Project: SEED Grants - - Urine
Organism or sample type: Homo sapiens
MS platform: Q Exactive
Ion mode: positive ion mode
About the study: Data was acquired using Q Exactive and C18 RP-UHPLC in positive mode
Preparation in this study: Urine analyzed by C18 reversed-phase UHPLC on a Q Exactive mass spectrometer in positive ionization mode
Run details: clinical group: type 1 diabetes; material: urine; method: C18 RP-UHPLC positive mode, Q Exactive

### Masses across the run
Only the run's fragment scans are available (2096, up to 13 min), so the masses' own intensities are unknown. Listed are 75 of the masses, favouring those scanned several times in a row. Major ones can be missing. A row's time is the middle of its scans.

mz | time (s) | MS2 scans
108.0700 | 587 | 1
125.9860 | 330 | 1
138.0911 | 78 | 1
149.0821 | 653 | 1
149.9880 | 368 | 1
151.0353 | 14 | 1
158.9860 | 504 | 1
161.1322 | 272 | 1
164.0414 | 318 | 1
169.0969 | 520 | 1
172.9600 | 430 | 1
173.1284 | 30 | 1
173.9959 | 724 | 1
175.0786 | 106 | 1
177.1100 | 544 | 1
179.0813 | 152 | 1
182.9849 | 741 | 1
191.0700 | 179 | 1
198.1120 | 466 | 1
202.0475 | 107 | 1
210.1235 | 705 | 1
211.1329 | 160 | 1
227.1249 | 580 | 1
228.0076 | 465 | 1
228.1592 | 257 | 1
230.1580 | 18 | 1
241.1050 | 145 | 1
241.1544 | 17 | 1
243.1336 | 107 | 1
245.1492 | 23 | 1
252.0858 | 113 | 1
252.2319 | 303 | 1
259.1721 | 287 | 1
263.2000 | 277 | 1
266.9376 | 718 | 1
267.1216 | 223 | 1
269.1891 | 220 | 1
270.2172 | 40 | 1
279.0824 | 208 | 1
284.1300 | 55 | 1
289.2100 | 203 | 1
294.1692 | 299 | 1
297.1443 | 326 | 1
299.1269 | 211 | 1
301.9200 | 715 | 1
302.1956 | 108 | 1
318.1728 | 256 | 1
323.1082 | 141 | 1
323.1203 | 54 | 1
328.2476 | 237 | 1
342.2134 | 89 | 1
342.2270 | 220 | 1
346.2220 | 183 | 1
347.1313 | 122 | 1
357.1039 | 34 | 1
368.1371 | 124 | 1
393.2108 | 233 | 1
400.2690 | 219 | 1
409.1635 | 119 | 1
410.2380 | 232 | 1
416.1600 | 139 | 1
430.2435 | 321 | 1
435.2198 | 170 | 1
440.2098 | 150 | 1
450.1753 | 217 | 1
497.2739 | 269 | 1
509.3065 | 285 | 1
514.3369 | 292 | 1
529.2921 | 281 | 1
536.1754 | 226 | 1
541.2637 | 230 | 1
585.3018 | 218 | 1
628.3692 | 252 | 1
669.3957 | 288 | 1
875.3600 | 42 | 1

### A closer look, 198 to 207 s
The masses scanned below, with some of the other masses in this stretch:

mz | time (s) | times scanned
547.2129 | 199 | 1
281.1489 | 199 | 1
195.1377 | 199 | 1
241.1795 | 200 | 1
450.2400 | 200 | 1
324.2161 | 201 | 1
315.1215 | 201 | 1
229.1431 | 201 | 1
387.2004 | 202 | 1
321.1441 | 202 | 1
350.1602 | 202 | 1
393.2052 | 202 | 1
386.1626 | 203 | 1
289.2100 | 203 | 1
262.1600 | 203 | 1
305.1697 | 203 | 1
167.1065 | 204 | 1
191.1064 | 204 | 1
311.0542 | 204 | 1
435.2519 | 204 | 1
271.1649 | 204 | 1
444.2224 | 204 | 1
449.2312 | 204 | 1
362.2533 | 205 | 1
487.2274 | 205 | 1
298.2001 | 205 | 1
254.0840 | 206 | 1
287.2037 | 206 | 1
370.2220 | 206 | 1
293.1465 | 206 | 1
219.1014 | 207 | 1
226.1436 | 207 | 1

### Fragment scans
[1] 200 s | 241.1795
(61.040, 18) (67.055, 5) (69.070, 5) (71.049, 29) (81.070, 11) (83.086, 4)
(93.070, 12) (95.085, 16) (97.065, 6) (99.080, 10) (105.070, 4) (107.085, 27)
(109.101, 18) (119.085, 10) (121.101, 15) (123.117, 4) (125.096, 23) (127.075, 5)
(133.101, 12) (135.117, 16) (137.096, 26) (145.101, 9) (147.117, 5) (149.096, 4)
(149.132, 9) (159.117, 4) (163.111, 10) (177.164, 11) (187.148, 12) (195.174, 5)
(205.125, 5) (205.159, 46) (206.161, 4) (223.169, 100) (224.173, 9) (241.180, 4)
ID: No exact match. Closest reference: FA 18:2;O ([M+H]+ 297.2424), shifted by -56.0626 (-C4H8). Likely C14H24O3, observed as [M+H]+. The scaffold is a hypothesis.
Peaks:
241.180 = C14H25O3+ (precursor)
223.169 = C14H23O2+ (loss of H2O)
205.159 = C14H21O+ (loss of 2 H2O)
195.174 = C13H23O+ (loss of CH2O2)
187.148 = C14H19+ (loss of 3 H2O)
177.164 = C13H21+ (loss of CH2O2 + H2O)
163.111 = C11H15O+
159.117 = C12H15+
149.132 = C11H17+ (loss of C3H8O3)
147.117 = C11H15+
145.101 = C11H13+
135.117 = C10H15+
125.096 = C8H13O+
123.117 = C9H15+
121.101 = C9H13+
119.085 = C9H11+
109.101 = C8H13+
107.085 = C8H11+
105.070 = C8H9+
99.080 = C6H11O+
97.065 = C6H9O+
95.085 = C7H11+
93.070 = C7H9+
83.086 = C6H11+
81.070 = C6H9+
71.049 = C4H7O+
67.055 = C5H7+

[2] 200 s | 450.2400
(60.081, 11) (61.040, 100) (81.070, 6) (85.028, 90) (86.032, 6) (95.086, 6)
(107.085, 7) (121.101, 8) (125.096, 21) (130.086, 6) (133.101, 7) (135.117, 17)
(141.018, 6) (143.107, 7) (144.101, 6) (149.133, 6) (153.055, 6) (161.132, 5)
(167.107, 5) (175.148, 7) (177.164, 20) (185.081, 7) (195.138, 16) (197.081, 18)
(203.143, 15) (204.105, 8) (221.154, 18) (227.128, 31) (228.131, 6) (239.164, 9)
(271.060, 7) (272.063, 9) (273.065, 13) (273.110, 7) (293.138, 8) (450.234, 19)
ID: Fragments with one fitting formula: 161.132 C12H17+, 153.055 C8H9O3+, 149.133 C11H17+, 143.107 C8H15O2+, 141.018 C6H5O4+, 135.117 C10H15+, 133.101 C10H13+, 130.086 C6H12NO2+, 125.096 C8H13O+, 121.101 C9H13+, 107.085 C8H11+, 95.086 C7H11+, 85.028 C4H5O2+, 81.070 C6H9+, 60.081 C3H10N+. Possible markers: 85.028 (the acylcarnitine marker). No formula scored well. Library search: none.

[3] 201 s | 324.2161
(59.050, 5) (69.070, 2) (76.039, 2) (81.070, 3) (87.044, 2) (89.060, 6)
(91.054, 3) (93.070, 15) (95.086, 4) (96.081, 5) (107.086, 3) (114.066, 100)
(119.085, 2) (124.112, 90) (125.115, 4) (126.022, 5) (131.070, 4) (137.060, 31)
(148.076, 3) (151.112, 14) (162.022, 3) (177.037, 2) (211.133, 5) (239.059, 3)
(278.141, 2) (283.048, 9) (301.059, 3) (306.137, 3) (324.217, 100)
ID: Fragments with one fitting formula: 151.112 C10H15O+, 124.112 C8H14N+, 114.066 C4H8N3O+, 96.081 C6H10N+, 93.070 C7H9+, 89.060 C4H9O2+. No formula scored well. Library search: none.

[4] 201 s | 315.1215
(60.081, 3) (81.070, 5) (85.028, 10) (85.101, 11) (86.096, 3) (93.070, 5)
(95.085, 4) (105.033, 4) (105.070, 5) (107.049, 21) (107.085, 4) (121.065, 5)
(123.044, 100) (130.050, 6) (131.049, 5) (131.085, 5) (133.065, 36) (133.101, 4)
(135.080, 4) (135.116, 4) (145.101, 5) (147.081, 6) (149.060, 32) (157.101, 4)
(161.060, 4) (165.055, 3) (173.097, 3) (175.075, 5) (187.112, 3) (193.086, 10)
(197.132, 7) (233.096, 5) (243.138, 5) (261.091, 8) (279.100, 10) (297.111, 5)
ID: C18H19O5+; most likely C18H18O5 as [M+H]+. No structure assigned.
Peaks:
297.111 = C18H17O4+ (loss of H2O)
261.091 = C18H13O2+ (loss of 3 H2O)
243.138 = C16H19O2+ (loss of C2O3)
233.096 = C17H13O+
197.132 = C15H17+
193.086 = C11H13O3+
175.075 = C11H11O2+
157.101 = C12H13+
149.060 = C9H9O2+
147.081 = C10H11O+
145.101 = C11H13+
133.101 = C10H13+
133.065 = C9H9O+
131.085 = C10H11+
131.049 = C9H7O+
123.044 = C7H7O2+
121.065 = C8H9O+
107.085 = C8H11+
107.049 = C7H7O+
105.070 = C8H9+
95.085 = C7H11+
93.070 = C7H9+
85.101 = C6H13+
85.028 = C4H5O2+
81.070 = C6H9+
Candidates for C18H18O5 [M+H]+, with the chance of each:
22% 4-Hydroxyenterolactone, O=C1OCC(Cc2cccc(O)c2)C1Cc1ccc(O)c(O)c1
78% something else

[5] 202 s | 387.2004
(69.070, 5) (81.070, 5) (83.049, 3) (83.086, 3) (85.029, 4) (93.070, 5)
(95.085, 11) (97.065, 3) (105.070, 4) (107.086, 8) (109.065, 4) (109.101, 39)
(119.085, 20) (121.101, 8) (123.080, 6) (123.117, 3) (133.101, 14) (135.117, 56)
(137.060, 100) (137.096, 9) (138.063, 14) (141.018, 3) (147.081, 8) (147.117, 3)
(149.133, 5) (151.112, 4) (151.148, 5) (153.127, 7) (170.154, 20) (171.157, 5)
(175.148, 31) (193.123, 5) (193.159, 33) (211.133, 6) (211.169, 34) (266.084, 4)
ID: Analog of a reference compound (CC1=C(CCC(C)OC2OC(CO)C(O)C(O)C2O)C(C)(C)CC(=O)C1); mass difference +13.9793, +O -H2. Likely C19H30O8, observed as [M+H]+. Most simply CH2 oxidized to a carbonyl, position undetermined. The scaffold is a hypothesis.
Peaks:
211.169 = C13H23O2+
193.159 = C13H21O+
175.148 = C13H19+
153.127 = C10H17O+
151.148 = C11H19+
151.112 = C10H15O+
149.133 = C11H17+
147.117 = C11H15+
147.081 = C10H11O+
141.018 = C6H5O4+
137.096 = C9H13O+
137.060 = C8H9O2+
135.117 = C10H15+
133.101 = C10H13+
123.117 = C9H15+
123.080 = C8H11O+
121.101 = C9H13+
119.085 = C9H11+
109.101 = C8H13+
109.065 = C7H9O+
107.086 = C8H11+
105.070 = C8H9+
97.065 = C6H9O+
95.085 = C7H11+
93.070 = C7H9+
85.029 = C4H5O2+
83.086 = C6H11+
83.049 = C5H7O+
81.070 = C6H9+

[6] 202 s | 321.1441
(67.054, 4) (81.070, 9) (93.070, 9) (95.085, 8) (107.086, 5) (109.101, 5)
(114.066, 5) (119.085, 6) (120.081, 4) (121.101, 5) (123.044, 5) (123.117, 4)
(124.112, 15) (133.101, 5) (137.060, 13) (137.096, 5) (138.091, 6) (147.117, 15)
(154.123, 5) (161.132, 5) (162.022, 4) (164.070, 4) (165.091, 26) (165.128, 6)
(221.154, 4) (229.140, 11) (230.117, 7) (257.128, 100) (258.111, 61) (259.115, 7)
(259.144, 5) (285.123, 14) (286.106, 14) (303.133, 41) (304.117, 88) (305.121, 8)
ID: Ion formula C16H21N2O5+; adduct and structure open.
Peaks:
304.117 = C16H18NO5+ (loss of NH3)
303.133 = C16H19N2O4+ (loss of H2O)
286.106 = C16H16NO4+ (loss of H2O + NH3)
285.123 = C16H17N2O3+ (loss of 2 H2O)
259.144 = C15H19N2O2+ (loss of CH2O3)
258.111 = C15H16NO3+ (loss of CH5NO2)
257.128 = C15H17N2O2+ (loss of CH2O2 + H2O)
230.117 = C14H16NO2+ (loss of C2H5NO3)
165.128 = C11H17O+
165.091 = C10H13O2+
161.132 = C12H17+
154.123 = C9H16NO+
147.117 = C11H15+
138.091 = C8H12NO+
137.096 = C9H13O+
137.060 = C8H9O2+
133.101 = C10H13+
124.112 = C8H14N+
123.044 = C7H7O2+
121.101 = C9H13+
120.081 = C8H10N+
119.085 = C9H11+
109.101 = C8H13+
107.086 = C8H11+
95.085 = C7H11+
93.070 = C7H9+
81.070 = C6H9+
67.054 = C5H7+

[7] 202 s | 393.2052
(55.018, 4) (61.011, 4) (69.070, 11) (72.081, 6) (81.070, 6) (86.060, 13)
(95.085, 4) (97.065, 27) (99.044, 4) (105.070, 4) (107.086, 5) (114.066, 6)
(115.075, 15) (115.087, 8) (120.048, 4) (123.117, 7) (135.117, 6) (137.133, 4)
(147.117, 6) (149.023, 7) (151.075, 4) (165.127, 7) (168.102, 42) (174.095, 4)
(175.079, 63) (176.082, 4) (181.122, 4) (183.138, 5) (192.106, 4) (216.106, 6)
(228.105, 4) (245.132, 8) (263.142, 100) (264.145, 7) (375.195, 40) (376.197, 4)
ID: C17H33N2O6S+; most likely C17H32N2O6S as [M+H]+. No structure assigned.
Peaks:
375.195 = C17H31N2O5S+ (loss of H2O)
263.142 = C11H23N2O3S+
245.132 = C11H21N2O2S+
216.106 = C10H18NO2S+
192.106 = C8H18NO2S+
183.138 = C11H19O2+
181.122 = C11H17O2+
175.079 = C8H15O2S+
168.102 = C9H14NO2+
165.127 = C11H17O+
149.023 = C8H5O3+
147.117 = C11H15+
135.117 = C10H15+
123.117 = C9H15+
120.048 = C4H10NOS+
115.087 = C5H11N2O+
115.075 = C6H11O2+
107.086 = C8H11+
99.044 = C5H7O2+
97.065 = C6H9O+
95.085 = C7H11+
86.060 = C4H8NO+
81.070 = C6H9+
72.081 = C4H10N+
69.070 = C5H9+
61.011 = C2H5S+

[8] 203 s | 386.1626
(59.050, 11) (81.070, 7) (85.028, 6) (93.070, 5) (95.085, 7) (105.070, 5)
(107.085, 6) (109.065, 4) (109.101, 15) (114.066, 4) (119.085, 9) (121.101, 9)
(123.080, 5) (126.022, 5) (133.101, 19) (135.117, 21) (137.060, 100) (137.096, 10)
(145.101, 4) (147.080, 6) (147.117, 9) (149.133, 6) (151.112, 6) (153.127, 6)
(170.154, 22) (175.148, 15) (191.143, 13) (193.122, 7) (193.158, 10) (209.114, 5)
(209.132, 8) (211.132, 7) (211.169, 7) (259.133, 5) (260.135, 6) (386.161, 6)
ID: Best ion formula, uncertain: C18H28NO6S+. Another ion of the same compound would help confirm this.
Peaks:
386.161 = C18H28NO6S+ (precursor)
259.133 = C16H19O3+
211.169 = C13H23O2+
211.132 = C12H19O3+
209.132 = C16H17+
193.158 = C13H21O+
193.122 = C12H17O2+
191.143 = C13H19O+
175.148 = C13H19+
170.154 = C10H20NO+
153.127 = C10H17O+
151.112 = C10H15O+
149.133 = C11H17+
147.117 = C11H15+
147.080 = C10H11O+
145.101 = C11H13+
137.096 = C9H13O+
137.060 = C8H9O2+
135.117 = C10H15+
133.101 = C10H13+
126.022 = C2H8NO3S+
123.080 = C8H11O+
121.101 = C9H13+
119.085 = C9H11+
109.101 = C8H13+
107.085 = C8H11+
105.070 = C8H9+
95.085 = C7H11+
93.070 = C7H9+
85.028 = C4H5O2+
81.070 = C6H9+
59.050 = C3H7O+

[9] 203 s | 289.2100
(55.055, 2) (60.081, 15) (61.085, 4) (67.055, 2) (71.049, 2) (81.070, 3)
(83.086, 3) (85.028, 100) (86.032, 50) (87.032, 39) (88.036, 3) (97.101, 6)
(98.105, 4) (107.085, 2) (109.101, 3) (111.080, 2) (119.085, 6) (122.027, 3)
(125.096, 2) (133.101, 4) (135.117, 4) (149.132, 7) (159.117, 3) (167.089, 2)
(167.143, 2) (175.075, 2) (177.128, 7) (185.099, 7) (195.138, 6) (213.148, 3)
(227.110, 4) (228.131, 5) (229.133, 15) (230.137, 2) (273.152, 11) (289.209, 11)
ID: Fragments with one fitting formula: 85.028 C4H5O2+, 60.081 C3H10N+. Possible markers: 85.028 (the acylcarnitine marker). No formula scored well. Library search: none.

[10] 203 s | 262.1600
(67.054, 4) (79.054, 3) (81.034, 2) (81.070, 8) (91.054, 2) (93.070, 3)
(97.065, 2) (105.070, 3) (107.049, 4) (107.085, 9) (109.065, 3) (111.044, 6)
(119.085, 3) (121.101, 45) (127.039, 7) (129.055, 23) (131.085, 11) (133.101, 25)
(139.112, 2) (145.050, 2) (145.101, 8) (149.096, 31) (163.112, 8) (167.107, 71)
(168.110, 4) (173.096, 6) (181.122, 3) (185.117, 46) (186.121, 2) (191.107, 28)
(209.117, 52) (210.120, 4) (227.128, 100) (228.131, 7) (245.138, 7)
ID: Fragments with one fitting formula: 131.085 C10H11+, 81.070 C6H9+. No formula scored well. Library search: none.

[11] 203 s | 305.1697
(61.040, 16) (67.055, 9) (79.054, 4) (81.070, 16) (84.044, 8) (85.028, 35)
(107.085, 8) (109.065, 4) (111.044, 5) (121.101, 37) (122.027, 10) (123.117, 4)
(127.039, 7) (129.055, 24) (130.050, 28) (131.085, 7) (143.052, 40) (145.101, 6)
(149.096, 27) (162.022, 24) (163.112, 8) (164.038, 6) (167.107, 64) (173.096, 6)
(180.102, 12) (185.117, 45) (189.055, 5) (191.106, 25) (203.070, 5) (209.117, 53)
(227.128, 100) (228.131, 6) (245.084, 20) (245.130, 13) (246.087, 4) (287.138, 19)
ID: Fragments with one fitting formula: 163.112 C11H15O+, 149.096 C10H13O+, 145.101 C11H13+, 131.085 C10H11+, 130.050 C5H8NO3+, 129.055 C6H9O3+, 127.039 C6H7O3+, 121.101 C9H13+, 107.085 C8H11+, 85.028 C4H5O2+, 84.044 C4H6NO+, 81.070 C6H9+, 67.055 C5H7+. Formula candidates: C13H25N2O6+, score 0.18. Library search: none.

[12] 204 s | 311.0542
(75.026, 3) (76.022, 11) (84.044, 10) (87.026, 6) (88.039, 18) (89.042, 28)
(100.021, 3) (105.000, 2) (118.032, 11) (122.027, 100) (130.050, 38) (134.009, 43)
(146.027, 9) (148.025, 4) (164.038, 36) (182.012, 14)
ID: [M+H]+ of C10H18N2O3S3; best candidate, uncertain: CSCCCNC(=S)SCC(NC(C)=O)C(=O)O. Class: Carboxylic acids and derivatives.
Peaks:
182.012 = C5H12NS3+
164.038 = C5H10NO3S+
146.027 = C5H8NO2S+
134.009 = C4H8NS2+
130.050 = C5H8NO3+
122.027 = C3H8NO2S+
118.032 = C4H8NOS+
89.042 = C4H9S+
88.039 = C3H6NO2+
87.026 = C4H7S+
84.044 = C4H6NO+
76.022 = C2H6NS+
Candidates for C10H18N2O3S3 [M+H]+, with the chance of each:
64% CSCCCNC(=S)SCC(NC(C)=O)C(=O)O
36% something else

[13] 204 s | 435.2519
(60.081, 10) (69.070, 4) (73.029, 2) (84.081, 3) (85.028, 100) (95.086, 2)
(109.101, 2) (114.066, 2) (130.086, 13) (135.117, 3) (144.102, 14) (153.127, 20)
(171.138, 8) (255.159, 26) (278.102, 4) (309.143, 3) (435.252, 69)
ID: Fragments with one fitting formula: 171.138 C10H19O2+, 153.127 C10H17O+, 144.102 C7H14NO2+, 130.086 C6H12NO2+, 85.028 C4H5O2+, 60.081 C3H10N+. Possible markers: 85.028 (the acylcarnitine marker). Formula candidates: C20H39N2O6S+, score 0.19. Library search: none.

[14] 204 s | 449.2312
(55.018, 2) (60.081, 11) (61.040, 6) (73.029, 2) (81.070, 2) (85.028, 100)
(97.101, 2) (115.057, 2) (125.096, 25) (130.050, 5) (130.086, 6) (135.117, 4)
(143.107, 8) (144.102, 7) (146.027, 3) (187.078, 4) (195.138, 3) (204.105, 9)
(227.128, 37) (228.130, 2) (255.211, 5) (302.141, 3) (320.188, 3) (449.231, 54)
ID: C20H37N2O7S+; most likely C20H36N2O7S as [M+H]+. No structure assigned.
Peaks:
449.231 = C20H37N2O7S+ (precursor)
255.211 = C19H27+
227.128 = C12H19O4+
204.105 = C9H18NO2S+
144.102 = C7H14NO2+
143.107 = C8H15O2+
130.086 = C6H12NO2+
130.050 = C5H8NO3+
125.096 = C8H13O+
85.028 = C4H5O2+
60.081 = C3H10N+
Candidates for C20H36N2O7S [M+H]+, with the chance of each:
11% CCCCCC(CC(=O)OC(CC(=O)[O-])C[N+](C)(C)C)SCC(NC(C)=O)C(=O)O (in silico)
89% something else

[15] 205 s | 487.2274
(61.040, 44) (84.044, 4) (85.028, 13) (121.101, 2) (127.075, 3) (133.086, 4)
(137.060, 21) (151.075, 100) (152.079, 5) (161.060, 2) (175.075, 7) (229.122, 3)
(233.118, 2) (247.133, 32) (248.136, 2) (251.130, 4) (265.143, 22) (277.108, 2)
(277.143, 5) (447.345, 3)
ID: Fragments with one fitting formula: 85.028 C4H5O2+. Formula candidates: C22H35N2O10+, score 0.47. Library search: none.

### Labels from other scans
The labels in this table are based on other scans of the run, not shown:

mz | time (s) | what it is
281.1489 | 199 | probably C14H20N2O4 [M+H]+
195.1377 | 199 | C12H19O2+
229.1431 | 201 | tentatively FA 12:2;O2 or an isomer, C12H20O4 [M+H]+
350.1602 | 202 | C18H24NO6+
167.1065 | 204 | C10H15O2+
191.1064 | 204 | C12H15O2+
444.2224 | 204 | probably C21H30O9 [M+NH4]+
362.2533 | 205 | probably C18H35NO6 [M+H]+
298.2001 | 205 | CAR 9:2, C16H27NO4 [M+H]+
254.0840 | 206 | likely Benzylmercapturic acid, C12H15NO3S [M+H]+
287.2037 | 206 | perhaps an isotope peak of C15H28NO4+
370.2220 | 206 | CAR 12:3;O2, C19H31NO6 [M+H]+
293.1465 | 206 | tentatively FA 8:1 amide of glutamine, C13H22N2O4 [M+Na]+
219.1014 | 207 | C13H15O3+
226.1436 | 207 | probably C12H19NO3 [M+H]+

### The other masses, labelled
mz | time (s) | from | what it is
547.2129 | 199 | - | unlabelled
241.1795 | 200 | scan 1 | probably C14H24O3 [M+H]+
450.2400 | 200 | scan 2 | unlabelled
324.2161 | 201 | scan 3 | unlabelled
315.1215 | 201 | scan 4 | probably C18H18O5 [M+H]+
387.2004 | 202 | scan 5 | probably C19H30O8 [M+H]+
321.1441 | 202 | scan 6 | C16H21N2O5+
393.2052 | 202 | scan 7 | probably C17H32N2O6S [M+H]+
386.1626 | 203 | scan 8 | tentatively C18H28NO6S+
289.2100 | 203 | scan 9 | unlabelled
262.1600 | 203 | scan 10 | unlabelled
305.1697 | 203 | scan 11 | unlabelled
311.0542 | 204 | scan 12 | tentatively CSCCCNC(=S)SCC(NC(C)=O)C(=O)O, C10H18N2O3S3 [M+H]+
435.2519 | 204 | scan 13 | unlabelled
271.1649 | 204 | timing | probably [M+H]+ of the molecule that gives 293.1465 (tentatively FA 8:1 amide of glutamine)
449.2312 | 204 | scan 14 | probably C20H36N2O7S [M+H]+
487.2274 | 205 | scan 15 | unlabelled

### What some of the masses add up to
- At 206 s, 2 masses probably come from one molecule, tentatively FA 8:1 amide of glutamine (C13H22N2O4): 293.1465 [M+Na]+ and 271.1649 [M+H]+.